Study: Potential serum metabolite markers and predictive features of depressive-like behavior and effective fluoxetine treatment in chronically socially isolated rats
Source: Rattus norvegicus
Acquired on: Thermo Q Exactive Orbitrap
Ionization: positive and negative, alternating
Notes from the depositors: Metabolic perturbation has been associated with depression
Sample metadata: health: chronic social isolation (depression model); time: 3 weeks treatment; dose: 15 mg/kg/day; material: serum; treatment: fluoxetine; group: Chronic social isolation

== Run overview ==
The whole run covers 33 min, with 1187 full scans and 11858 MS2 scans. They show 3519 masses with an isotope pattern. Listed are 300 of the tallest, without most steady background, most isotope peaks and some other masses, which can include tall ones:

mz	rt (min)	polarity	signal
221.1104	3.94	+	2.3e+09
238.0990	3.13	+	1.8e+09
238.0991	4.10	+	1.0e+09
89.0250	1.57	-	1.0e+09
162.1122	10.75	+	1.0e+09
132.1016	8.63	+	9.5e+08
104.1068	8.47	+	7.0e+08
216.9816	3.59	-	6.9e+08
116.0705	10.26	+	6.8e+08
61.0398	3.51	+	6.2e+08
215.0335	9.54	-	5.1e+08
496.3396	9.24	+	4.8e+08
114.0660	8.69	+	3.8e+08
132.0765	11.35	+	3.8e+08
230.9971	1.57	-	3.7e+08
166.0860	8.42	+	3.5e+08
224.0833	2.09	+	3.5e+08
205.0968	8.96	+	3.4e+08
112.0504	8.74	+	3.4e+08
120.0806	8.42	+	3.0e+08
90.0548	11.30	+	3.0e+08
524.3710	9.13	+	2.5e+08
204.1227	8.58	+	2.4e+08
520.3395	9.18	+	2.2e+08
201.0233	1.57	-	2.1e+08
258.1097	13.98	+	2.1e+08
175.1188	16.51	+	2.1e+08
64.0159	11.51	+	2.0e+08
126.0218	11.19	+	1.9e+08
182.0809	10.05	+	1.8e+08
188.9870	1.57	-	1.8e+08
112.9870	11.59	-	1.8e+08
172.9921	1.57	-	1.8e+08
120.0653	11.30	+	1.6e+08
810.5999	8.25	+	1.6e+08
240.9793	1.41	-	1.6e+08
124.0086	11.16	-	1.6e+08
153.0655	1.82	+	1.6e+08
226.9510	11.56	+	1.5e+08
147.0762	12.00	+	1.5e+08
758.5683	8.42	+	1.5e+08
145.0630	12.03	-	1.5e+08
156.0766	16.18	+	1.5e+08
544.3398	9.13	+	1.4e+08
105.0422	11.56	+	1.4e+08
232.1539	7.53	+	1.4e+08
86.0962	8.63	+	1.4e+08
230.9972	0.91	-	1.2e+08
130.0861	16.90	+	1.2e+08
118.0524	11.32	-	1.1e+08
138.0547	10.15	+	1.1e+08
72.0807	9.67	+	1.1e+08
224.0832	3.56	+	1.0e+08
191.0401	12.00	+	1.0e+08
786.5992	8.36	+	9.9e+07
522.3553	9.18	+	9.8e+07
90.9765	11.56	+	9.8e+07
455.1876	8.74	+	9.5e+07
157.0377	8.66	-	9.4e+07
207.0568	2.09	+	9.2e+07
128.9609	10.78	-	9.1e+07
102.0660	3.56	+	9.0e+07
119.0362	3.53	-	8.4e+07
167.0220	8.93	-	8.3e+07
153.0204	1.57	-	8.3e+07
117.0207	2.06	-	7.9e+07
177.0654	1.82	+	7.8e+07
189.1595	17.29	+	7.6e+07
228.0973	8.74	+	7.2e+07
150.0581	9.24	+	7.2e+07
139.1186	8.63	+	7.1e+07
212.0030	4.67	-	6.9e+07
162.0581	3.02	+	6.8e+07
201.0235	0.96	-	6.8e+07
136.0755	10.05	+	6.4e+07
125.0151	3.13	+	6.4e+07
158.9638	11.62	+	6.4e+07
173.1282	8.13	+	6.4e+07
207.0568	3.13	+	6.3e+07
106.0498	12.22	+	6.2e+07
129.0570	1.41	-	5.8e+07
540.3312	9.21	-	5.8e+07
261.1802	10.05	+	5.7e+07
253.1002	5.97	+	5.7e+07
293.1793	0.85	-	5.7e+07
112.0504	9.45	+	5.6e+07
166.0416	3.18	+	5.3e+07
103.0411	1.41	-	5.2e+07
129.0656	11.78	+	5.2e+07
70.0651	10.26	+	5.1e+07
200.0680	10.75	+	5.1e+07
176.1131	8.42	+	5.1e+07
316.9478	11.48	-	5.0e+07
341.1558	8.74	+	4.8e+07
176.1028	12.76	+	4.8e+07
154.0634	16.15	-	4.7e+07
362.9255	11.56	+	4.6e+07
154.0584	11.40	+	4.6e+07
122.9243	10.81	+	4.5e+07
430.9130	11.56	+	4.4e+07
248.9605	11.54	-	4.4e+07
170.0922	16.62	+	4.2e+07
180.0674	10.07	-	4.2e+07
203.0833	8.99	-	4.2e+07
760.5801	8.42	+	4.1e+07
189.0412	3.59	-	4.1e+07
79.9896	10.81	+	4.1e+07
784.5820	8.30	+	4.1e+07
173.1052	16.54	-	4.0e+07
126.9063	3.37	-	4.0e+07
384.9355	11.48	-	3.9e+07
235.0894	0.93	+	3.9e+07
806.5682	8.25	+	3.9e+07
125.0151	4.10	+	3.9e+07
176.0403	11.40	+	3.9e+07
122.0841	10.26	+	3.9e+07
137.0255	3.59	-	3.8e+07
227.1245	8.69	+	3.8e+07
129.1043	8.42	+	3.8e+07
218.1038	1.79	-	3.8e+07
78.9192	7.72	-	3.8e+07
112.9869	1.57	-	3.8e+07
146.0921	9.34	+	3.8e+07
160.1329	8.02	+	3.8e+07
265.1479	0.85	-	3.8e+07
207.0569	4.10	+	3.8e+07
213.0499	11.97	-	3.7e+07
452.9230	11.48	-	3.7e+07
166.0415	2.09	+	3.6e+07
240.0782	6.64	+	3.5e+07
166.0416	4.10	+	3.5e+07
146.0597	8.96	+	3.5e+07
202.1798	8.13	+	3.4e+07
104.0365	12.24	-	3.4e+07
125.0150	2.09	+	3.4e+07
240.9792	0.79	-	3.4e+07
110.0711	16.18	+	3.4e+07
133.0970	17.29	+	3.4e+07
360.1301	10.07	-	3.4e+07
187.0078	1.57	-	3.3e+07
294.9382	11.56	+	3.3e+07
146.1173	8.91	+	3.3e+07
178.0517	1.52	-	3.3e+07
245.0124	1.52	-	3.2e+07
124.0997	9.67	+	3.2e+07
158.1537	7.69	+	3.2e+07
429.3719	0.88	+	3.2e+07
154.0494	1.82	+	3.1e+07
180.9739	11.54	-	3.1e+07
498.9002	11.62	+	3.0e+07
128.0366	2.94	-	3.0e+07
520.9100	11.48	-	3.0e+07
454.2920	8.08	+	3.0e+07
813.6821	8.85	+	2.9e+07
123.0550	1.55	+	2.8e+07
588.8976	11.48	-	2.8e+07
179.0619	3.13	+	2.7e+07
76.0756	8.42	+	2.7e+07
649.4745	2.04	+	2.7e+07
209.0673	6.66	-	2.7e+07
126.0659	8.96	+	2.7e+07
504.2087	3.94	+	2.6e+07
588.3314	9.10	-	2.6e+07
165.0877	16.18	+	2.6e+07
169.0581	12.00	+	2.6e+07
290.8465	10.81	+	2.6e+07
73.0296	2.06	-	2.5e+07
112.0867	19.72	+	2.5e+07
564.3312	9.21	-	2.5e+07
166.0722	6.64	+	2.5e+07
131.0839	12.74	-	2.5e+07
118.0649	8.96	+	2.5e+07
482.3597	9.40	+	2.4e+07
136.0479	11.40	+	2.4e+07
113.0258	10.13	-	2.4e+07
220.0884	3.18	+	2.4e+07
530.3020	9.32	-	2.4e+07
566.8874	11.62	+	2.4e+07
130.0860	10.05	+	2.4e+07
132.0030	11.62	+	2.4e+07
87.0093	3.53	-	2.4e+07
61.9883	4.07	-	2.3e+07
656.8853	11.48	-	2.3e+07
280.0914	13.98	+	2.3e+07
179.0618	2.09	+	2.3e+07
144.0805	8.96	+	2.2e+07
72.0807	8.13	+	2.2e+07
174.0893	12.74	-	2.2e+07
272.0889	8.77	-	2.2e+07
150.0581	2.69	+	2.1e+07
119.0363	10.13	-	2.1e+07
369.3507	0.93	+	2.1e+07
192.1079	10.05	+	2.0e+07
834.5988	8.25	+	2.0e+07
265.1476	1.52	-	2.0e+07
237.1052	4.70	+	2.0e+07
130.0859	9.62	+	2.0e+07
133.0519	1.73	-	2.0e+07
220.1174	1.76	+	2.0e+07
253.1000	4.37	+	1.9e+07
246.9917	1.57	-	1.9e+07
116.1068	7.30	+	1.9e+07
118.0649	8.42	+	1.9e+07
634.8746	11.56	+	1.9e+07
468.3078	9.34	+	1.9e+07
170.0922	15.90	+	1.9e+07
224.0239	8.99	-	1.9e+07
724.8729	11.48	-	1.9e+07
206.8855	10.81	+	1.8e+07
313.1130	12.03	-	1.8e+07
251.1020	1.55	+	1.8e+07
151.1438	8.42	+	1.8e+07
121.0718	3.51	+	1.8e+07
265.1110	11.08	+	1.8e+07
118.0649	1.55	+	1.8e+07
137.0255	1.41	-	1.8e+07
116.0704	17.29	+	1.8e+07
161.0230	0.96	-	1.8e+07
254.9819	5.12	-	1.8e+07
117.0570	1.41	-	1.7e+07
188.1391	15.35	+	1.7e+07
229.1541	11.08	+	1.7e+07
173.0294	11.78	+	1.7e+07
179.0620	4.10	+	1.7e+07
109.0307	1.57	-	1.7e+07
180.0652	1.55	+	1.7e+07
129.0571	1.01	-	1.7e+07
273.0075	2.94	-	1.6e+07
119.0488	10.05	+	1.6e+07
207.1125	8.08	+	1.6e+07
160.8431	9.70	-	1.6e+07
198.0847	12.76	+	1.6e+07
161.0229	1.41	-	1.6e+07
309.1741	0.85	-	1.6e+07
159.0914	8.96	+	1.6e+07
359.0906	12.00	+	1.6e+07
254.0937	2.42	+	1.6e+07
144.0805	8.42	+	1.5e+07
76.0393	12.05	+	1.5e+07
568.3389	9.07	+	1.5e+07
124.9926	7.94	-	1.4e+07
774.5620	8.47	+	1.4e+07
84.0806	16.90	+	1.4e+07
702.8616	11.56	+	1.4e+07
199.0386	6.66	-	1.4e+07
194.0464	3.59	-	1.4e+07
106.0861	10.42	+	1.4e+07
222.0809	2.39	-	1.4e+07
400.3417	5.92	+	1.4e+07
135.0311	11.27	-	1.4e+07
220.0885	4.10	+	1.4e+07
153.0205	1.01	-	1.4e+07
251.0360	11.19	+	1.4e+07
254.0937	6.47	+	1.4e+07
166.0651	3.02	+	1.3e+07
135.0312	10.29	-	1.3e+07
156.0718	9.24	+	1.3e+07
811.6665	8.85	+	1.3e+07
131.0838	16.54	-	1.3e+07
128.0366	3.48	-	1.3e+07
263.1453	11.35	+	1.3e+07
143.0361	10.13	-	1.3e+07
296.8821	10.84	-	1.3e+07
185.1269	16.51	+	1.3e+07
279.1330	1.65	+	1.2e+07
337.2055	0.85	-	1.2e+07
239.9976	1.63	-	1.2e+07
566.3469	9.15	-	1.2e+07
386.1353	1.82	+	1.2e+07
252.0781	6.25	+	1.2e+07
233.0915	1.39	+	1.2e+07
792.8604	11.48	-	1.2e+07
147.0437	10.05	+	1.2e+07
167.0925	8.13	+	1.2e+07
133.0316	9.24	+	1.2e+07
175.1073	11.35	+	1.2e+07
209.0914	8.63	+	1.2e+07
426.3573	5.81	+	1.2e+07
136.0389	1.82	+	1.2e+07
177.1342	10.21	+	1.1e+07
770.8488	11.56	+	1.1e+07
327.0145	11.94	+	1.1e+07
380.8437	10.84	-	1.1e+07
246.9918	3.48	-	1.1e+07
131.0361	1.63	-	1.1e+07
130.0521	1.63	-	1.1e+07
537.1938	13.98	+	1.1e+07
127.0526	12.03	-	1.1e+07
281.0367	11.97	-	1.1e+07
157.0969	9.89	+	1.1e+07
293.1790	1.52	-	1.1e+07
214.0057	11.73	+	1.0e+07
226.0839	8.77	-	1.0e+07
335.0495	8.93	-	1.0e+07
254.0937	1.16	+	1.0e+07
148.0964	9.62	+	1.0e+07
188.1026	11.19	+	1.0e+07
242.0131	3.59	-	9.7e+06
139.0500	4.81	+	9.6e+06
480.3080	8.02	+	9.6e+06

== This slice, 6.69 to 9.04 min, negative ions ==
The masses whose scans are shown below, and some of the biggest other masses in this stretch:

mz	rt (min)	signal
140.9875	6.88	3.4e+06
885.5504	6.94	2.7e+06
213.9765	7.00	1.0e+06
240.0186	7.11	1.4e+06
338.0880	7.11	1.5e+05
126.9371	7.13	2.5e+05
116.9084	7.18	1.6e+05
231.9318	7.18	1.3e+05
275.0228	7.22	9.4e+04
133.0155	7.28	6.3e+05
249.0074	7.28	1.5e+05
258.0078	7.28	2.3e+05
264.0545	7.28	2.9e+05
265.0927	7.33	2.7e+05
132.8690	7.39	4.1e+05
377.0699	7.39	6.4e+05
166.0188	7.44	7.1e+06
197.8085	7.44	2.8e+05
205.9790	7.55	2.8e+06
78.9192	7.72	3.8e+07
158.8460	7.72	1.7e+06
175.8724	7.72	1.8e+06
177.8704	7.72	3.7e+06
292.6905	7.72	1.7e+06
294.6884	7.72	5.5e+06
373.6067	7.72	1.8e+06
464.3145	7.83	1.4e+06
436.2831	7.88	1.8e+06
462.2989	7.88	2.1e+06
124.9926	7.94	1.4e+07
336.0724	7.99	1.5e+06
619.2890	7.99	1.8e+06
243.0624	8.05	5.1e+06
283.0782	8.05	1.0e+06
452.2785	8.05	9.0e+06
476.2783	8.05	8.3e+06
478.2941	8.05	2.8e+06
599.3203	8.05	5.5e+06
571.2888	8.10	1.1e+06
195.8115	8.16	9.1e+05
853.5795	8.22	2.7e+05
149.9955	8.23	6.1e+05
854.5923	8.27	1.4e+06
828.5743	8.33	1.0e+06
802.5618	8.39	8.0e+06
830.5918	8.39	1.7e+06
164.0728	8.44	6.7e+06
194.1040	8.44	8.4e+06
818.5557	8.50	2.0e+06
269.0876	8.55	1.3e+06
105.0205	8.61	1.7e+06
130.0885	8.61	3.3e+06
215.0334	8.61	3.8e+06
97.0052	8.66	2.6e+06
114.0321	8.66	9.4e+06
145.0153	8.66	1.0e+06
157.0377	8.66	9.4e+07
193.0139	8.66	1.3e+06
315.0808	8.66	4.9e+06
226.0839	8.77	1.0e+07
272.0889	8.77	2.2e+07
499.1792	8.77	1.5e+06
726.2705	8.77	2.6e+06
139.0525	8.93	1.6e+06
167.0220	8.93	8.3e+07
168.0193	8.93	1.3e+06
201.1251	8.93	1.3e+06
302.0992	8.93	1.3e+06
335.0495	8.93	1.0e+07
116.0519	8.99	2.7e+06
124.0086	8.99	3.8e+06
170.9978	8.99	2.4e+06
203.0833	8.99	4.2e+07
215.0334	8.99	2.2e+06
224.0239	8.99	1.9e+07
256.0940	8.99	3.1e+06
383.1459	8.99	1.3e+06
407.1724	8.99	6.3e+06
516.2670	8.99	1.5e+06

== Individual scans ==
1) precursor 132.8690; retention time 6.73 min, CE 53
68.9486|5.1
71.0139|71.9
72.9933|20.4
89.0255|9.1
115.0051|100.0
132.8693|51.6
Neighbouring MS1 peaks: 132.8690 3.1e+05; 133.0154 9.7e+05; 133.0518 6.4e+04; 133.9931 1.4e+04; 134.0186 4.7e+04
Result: No confident formula. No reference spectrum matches. The spectrum may be mixed.

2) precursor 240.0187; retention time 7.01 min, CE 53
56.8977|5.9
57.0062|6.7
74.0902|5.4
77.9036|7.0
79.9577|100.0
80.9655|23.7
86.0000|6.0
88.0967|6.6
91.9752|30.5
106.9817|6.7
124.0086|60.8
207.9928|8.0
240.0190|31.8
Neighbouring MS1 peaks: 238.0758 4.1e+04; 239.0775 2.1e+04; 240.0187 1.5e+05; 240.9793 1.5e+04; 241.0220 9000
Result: Ion formula probably C6H10NO7S-. Confidence 0.50.
Candidates for C6H11NO7S [M-H]-, with the chance of each:
14% COC(=O)C(O)C(=O)NCCS(=O)(=O)O (in silico)
86% not listed
Peaks:
240.0190 C6H10NO7S- (precursor)
207.9928 C5H6NO6S- (CH4O lost)
124.0086 C2H6NO3S-
106.9817 C2H3O3S-
80.9655 HO3S-

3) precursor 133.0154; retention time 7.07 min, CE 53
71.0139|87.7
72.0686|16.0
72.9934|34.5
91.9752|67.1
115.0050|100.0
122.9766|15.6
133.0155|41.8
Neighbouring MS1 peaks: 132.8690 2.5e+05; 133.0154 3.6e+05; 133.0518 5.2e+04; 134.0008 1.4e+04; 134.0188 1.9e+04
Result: Precursor loses H2O to 115.0050. No confident formula. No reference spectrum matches.

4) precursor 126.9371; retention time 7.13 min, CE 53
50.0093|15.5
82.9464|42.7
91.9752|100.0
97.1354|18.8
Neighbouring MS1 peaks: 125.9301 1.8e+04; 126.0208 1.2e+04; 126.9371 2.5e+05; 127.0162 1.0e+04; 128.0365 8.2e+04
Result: Reads as inorganic or metal-containing ion. Confidence 0.65.

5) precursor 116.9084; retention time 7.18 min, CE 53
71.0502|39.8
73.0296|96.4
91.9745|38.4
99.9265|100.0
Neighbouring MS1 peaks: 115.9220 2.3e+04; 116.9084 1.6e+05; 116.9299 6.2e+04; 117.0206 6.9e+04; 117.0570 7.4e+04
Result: Reads as inorganic or metal-containing ion. This scan alone may not settle the call. Confidence 0.78. The spectrum may be mixed.

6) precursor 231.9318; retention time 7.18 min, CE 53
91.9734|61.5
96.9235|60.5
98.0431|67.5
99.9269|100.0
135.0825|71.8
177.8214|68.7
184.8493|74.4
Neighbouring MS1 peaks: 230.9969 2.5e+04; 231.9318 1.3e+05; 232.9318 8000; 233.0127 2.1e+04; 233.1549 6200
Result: Reads as inorganic or metal-containing ion. Confidence 0.65.

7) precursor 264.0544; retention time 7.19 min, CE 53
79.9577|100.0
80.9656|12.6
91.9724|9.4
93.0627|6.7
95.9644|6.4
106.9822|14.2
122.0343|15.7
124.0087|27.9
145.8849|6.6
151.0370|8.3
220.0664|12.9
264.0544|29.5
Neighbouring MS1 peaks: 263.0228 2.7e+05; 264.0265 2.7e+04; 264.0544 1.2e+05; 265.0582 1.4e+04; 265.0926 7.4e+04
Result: Ion formula probably C9H14NO6S-. This scan alone may not settle the call. Confidence 0.86.
Peaks:
264.0544 C9H14NO6S- (precursor)
220.0664 C8H14NO4S- (CO2 lost)
124.0087 C2H6NO3S-
106.9822 C2H3O3S-
80.9656 HO3S-

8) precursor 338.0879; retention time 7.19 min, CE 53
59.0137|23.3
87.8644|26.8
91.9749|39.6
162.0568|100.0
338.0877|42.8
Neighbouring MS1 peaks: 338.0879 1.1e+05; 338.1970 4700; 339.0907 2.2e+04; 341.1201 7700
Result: Ion formula probably C15H16NO8-. Confidence 0.70.
Candidates for C15H17NO8 [M-H]-, with the chance of each:
6% O=C(O)C1OC(Oc2ccc(C(=O)N3CC3)cc2)C(O)C(O)C1O (in silico)
4% C=CC(=O)Nc1ccc(OC2OC(OC=O)C(O)C(O)C2O)cc1
3% C=CC(=O)Nc1ccc(OC2OC(C(=O)O)C(O)C(O)C2O)cc1
87% not listed
Peaks:
338.0877 C15H16NO8- (precursor)
162.0568 C9H8NO2-
59.0137 C2H3O2-

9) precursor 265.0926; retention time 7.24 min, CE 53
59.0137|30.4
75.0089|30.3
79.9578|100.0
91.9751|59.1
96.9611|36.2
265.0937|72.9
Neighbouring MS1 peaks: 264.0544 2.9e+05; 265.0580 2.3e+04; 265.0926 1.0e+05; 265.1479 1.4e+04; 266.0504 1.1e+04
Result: Ion formula probably C10H17O8-. This scan alone may not settle the call.

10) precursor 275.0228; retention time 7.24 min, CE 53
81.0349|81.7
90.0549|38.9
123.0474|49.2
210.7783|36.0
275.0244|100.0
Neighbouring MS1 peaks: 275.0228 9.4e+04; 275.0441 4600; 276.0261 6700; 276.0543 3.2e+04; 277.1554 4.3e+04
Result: Ion formula probably C10H11O7S-. This scan alone may not settle the call.

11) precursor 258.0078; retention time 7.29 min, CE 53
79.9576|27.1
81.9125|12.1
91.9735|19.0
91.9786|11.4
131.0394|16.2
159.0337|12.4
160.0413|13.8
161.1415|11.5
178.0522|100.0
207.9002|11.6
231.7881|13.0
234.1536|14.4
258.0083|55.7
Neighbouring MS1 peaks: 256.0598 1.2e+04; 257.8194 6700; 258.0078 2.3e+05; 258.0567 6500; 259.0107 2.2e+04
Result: Ion formula probably C9H8NO6S-. Confidence 0.76.
Peaks:
258.0083 C9H8NO6S- (precursor)
178.0522 C9H8NO3- (SO3 lost)
160.0413 C9H6NO2- (H2O4S lost)
159.0337 C9H5NO2-•

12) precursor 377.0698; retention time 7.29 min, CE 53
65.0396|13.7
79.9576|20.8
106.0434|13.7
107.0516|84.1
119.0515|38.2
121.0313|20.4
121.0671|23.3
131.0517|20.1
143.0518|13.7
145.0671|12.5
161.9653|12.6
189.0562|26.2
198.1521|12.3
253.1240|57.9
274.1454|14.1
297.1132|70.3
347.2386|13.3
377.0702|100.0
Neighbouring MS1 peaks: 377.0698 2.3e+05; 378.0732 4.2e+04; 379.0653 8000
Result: Likely formula C18H18O7S ([M-H]-, ion C18H17O7S-).

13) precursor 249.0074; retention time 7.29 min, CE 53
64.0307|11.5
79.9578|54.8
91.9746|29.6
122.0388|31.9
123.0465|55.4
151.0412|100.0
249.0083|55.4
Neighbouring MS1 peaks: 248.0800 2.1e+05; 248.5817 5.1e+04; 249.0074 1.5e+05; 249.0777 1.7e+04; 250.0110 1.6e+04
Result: Likely formula C8H10O7S ([M-H]-, ion C8H9O7S-). Confidence 0.86. Likely class: Organic sulfuric acids and derivatives.
Candidates for C8H10O7S [M-H]-, with the chance of each:
14% O=S(=O)(O)Oc1cc(C(O)CO)ccc1O (in silico)
10% 3,4-Dihydroxyphenylglycol O-sulfate, O=S(=O)(O)Oc1ccc(C(O)CO)cc1O
76% not listed
Peaks:
249.0083 C8H9O7S- (precursor)
151.0412 C8H7O3- (H2O4S lost)
123.0465 C7H7O2-

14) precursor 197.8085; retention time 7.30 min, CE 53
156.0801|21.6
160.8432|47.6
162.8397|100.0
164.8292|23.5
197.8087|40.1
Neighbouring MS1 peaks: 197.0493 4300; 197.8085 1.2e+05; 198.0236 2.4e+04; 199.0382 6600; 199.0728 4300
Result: Reads as inorganic or metal-containing ion. Confidence 0.65.

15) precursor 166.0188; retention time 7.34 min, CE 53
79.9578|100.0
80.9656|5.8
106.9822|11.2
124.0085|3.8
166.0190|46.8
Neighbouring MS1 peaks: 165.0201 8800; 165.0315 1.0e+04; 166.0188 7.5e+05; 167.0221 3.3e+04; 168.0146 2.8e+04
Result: Reads as inorganic or metal-containing ion. This scan alone may not settle the call. Confidence 0.78.

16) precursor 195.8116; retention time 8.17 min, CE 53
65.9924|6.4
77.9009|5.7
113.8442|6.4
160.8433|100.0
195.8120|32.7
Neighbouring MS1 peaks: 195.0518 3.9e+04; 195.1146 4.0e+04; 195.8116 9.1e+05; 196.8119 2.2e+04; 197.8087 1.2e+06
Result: Reads as inorganic or metal-containing ion. Confidence 0.65.

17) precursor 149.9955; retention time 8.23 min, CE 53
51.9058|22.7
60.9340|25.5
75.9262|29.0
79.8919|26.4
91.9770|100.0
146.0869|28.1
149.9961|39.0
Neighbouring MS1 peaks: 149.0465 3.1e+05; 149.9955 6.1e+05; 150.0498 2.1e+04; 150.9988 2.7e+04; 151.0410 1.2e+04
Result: Reads as inorganic or metal-containing ion. Confidence 0.65.

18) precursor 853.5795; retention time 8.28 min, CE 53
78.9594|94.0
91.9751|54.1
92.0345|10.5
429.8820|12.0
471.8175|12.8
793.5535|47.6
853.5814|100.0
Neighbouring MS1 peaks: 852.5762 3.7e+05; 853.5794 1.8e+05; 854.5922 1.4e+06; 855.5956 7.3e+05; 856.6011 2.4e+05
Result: Likely the lipid PC 38:5 (C46H82NO8P, [M+HCOO]-). The selected precursor is its M+1 isotope peak. Confidence 0.73.

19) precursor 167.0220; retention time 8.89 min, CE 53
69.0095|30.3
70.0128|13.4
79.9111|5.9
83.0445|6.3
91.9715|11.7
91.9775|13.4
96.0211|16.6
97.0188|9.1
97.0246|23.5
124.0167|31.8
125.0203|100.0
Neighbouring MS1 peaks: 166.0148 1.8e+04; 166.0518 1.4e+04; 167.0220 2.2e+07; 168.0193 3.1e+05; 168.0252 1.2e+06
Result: Ion formula probably C5H3N4O3-. Much of the strong signal is not assigned to this ion.

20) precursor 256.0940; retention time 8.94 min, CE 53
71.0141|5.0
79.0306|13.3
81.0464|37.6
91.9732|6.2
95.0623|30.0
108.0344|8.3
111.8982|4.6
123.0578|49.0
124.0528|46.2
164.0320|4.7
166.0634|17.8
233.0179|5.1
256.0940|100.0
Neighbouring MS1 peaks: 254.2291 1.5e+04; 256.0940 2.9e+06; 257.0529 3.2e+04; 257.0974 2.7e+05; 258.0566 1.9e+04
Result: [M-H]- of C10H15N3O5; best candidate, uncertain: 5-Methylcytidine, Cc1cn(C2OC(CO)C(O)C2O)c(=O)nc1N. Confidence 0.67.
Candidates for C10H15N3O5 [M-H]-, with the chance of each:
67% 5-Methylcytidine, Cc1cn(C2OC(CO)C(O)C2O)c(=O)nc1N
5% Cc1cn(C2OCC(O)C(O)C2O)c(=O)nc1N
28% not listed
Peaks:
256.0940 C10H14N3O5- (precursor)
166.0634 C7H8N3O2- (C3H6O3 lost)
164.0320 C3H6N3O5- (C7H8 lost)
124.0528 C5H6N3O-
123.0578 C6H7N2O-
95.0623 C5H7N2-
81.0464 C4H5N2-
79.0306 C4H3N2-
71.0141 C3H3O2-

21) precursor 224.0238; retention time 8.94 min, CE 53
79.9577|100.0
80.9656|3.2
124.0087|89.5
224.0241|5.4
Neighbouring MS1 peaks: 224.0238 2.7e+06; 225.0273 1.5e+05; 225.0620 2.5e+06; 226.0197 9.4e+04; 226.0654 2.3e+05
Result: Probably not a sample metabolite as such: calcium adduct ion, CaC8H10NO4-. Confidence 0.66.

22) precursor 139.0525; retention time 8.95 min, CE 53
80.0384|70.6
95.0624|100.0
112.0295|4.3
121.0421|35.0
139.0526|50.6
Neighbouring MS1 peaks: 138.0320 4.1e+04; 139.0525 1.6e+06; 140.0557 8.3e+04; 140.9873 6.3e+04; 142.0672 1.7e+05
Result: Precursor loses H2O to 121.0421, CO2 to 95.0624. No confident formula. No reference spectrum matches.

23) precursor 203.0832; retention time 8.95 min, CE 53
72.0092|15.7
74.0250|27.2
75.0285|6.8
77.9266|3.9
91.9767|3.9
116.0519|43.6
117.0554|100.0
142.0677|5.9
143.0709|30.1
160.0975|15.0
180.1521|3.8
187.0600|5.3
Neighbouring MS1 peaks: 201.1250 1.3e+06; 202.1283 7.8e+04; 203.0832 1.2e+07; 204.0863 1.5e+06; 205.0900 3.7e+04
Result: No confident formula. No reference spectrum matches.

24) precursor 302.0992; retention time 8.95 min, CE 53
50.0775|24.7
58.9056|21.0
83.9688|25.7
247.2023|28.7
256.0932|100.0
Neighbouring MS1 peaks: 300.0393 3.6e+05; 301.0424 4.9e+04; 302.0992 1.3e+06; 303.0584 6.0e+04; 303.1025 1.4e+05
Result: Ion formula probably C11H16N3O7-. Much of the strong signal is not assigned to this ion.

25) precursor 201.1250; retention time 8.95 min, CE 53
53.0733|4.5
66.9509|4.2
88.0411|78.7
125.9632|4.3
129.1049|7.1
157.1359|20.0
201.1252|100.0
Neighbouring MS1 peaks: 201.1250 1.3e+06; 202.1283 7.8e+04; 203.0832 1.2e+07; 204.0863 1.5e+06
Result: Likely formula C9H18N2O3 ([M-H]-, ion C9H17N2O3-). Confidence 0.87. Likely class: Carboxylic acids and derivatives.
Candidates for C9H18N2O3 [M-H]-, with the chance of each:
11% Leu-ala, CC(C)CC(N)C(=O)NC(C)C(=O)O
89% not listed
Peaks:
201.1252 C9H17N2O3- (precursor)
157.1359 C8H17N2O- (CO2 lost)
88.0411 C3H6NO2-

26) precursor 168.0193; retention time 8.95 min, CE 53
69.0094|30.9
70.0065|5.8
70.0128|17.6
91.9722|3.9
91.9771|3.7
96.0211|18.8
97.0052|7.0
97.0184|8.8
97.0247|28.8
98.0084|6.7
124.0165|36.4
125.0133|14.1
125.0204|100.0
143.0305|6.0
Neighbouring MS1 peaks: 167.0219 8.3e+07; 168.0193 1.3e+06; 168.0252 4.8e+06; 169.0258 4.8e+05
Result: No confident formula. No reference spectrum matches. The spectrum may be mixed.

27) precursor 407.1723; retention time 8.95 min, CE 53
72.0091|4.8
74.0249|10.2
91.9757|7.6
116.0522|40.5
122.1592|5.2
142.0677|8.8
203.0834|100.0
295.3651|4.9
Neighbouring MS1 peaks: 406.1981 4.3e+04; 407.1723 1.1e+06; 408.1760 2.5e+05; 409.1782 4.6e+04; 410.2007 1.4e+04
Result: Ion formula probably C22H23N4O4-. This ion alone may not settle the call. Confidence 0.87.
Peaks:
203.0834 C11H11N2O2-
142.0677 C10H8N-
74.0249 C2H4NO2-
72.0091 C2H2NO2-

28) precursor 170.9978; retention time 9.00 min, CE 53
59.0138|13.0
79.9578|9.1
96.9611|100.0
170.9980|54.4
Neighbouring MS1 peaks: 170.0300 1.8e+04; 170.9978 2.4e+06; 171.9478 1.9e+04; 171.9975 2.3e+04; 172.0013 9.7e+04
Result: Ion formula probably C3H7O6S-. Confidence 0.82.
Peaks:
170.9980 C3H7O6S- (precursor)
96.9611 HO4S- (C3H6O2 lost)
59.0138 C2H3O2-

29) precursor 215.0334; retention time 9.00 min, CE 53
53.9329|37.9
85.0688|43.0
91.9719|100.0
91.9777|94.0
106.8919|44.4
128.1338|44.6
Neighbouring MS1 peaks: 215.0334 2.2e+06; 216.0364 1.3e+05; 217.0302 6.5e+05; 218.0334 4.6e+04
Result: Reads as inorganic or metal-containing ion. Confidence 0.65.

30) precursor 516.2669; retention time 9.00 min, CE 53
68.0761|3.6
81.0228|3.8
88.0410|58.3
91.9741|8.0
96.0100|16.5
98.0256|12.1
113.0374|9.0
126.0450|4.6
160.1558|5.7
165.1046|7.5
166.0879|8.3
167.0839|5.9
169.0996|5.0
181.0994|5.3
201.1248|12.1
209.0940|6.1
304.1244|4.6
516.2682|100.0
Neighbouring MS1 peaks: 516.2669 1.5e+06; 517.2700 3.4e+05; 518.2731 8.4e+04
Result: Likely formula C22H39N5O9 ([M-H]-, ion C22H38N5O9-). Confidence 0.77.
Peaks:
516.2682 C22H38N5O9- (precursor)
209.0940 C10H13N2O3-
201.1248 C9H17N2O3-
181.0994 C9H13N2O2-
169.0996 C8H13N2O2-
167.0839 C8H11N2O2-
166.0879 C9H12NO2-
165.1046 C9H13N2O-
98.0256 C4H4NO2-
96.0100 C4H2NO2-
88.0410 C3H6NO2-

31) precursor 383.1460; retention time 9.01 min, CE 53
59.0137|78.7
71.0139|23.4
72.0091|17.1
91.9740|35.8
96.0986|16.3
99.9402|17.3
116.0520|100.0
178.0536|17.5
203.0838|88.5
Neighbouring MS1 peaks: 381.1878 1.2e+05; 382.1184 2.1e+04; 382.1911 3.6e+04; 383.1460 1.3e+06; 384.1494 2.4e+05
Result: Precursor loses C6H12O6 to 203.0838. No confident formula. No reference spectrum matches.

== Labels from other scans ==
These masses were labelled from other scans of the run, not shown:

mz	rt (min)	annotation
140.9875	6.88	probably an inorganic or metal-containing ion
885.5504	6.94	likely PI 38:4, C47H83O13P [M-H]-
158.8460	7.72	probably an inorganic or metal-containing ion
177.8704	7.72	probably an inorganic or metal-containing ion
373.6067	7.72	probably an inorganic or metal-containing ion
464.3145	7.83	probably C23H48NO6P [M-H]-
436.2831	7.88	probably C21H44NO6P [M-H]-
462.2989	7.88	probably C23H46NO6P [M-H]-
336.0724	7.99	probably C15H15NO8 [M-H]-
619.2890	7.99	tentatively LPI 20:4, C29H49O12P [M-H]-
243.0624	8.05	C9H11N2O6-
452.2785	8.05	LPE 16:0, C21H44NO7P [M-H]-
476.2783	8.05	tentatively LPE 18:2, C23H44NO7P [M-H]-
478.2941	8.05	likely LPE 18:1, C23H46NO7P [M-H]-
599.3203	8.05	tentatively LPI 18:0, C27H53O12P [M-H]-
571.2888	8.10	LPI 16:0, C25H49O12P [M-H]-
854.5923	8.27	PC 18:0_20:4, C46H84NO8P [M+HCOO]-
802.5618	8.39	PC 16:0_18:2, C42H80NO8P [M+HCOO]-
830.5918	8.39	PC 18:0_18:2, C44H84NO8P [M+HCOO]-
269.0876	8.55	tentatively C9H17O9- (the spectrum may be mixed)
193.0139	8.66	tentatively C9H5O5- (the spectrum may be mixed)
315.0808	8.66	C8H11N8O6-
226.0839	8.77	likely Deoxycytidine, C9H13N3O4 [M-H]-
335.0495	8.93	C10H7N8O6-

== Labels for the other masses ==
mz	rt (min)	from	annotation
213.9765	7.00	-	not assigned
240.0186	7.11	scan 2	tentatively C6H10NO7S-
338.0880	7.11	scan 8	tentatively C15H16NO8-
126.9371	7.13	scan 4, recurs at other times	probably an inorganic or metal-containing ion (perhaps background, or a peak's tail)
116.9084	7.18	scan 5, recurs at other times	probably an inorganic or metal-containing ion (perhaps background, or a peak's tail)
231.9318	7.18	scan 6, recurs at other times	probably an inorganic or metal-containing ion (perhaps background, or a peak's tail)
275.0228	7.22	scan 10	tentatively C10H11O7S-
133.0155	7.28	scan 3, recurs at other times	not assigned (perhaps background, or a peak's tail)
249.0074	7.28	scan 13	probably C8H10O7S [M-H]-
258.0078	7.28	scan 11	tentatively C9H8NO6S-
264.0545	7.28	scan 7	tentatively C9H14NO6S-
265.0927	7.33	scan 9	tentatively C10H17O8-
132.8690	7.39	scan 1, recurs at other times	not assigned (perhaps background, or a peak's tail)
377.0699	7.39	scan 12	probably C18H18O7S [M-H]-
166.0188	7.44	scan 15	probably an inorganic or metal-containing ion
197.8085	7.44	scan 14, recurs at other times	probably an inorganic or metal-containing ion (perhaps background, or a peak's tail)
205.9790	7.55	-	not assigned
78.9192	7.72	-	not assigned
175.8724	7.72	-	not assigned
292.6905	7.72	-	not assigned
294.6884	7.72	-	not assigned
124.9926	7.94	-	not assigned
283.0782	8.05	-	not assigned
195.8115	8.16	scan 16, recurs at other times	probably an inorganic or metal-containing ion (perhaps background, or a peak's tail)
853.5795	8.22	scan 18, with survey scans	probably an isotope peak of 852.5762
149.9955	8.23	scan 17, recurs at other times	probably an inorganic or metal-containing ion (perhaps background, or a peak's tail)
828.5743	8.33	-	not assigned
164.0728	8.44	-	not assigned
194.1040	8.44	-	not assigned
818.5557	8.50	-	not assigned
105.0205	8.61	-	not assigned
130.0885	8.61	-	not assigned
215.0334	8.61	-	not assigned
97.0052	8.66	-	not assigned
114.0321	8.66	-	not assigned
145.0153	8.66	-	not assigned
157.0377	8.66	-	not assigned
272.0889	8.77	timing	probably [M+HCOO]- of the molecule that gives 226.0839 (likely Deoxycytidine)
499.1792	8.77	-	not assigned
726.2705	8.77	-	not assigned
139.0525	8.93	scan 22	not assigned
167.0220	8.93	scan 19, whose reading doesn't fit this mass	not assigned
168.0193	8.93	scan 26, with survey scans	probably an isotope peak of 167.0220
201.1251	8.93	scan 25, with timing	C9H17N2O3-, probably an in-source fragment of the molecule that gives 516.2670 (C22H39N5O9)
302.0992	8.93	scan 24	tentatively C11H16N3O7- (the spectrum may be mixed)
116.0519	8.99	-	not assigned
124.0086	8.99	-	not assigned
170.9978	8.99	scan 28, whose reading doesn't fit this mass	not assigned
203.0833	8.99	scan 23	not assigned
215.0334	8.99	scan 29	probably an inorganic or metal-containing ion
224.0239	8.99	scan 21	probably a calcium adduct ion
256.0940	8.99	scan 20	tentatively 5-Methylcytidine, C10H15N3O5 [M-H]-
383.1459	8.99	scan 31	not assigned
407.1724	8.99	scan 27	tentatively C22H23N4O4-
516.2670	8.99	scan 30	probably C22H39N5O9 [M-H]-

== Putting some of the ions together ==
- At 8.77 min, 2 masses probably come from one molecule, likely Deoxycytidine (C9H13N3O4): 226.0839 [M-H]- and 272.0889 [M+HCOO]-.
- At 8.99 min, 2 masses probably come from one molecule, C22H39N5O9: 516.2670 [M-H]- and 201.1251 fragment.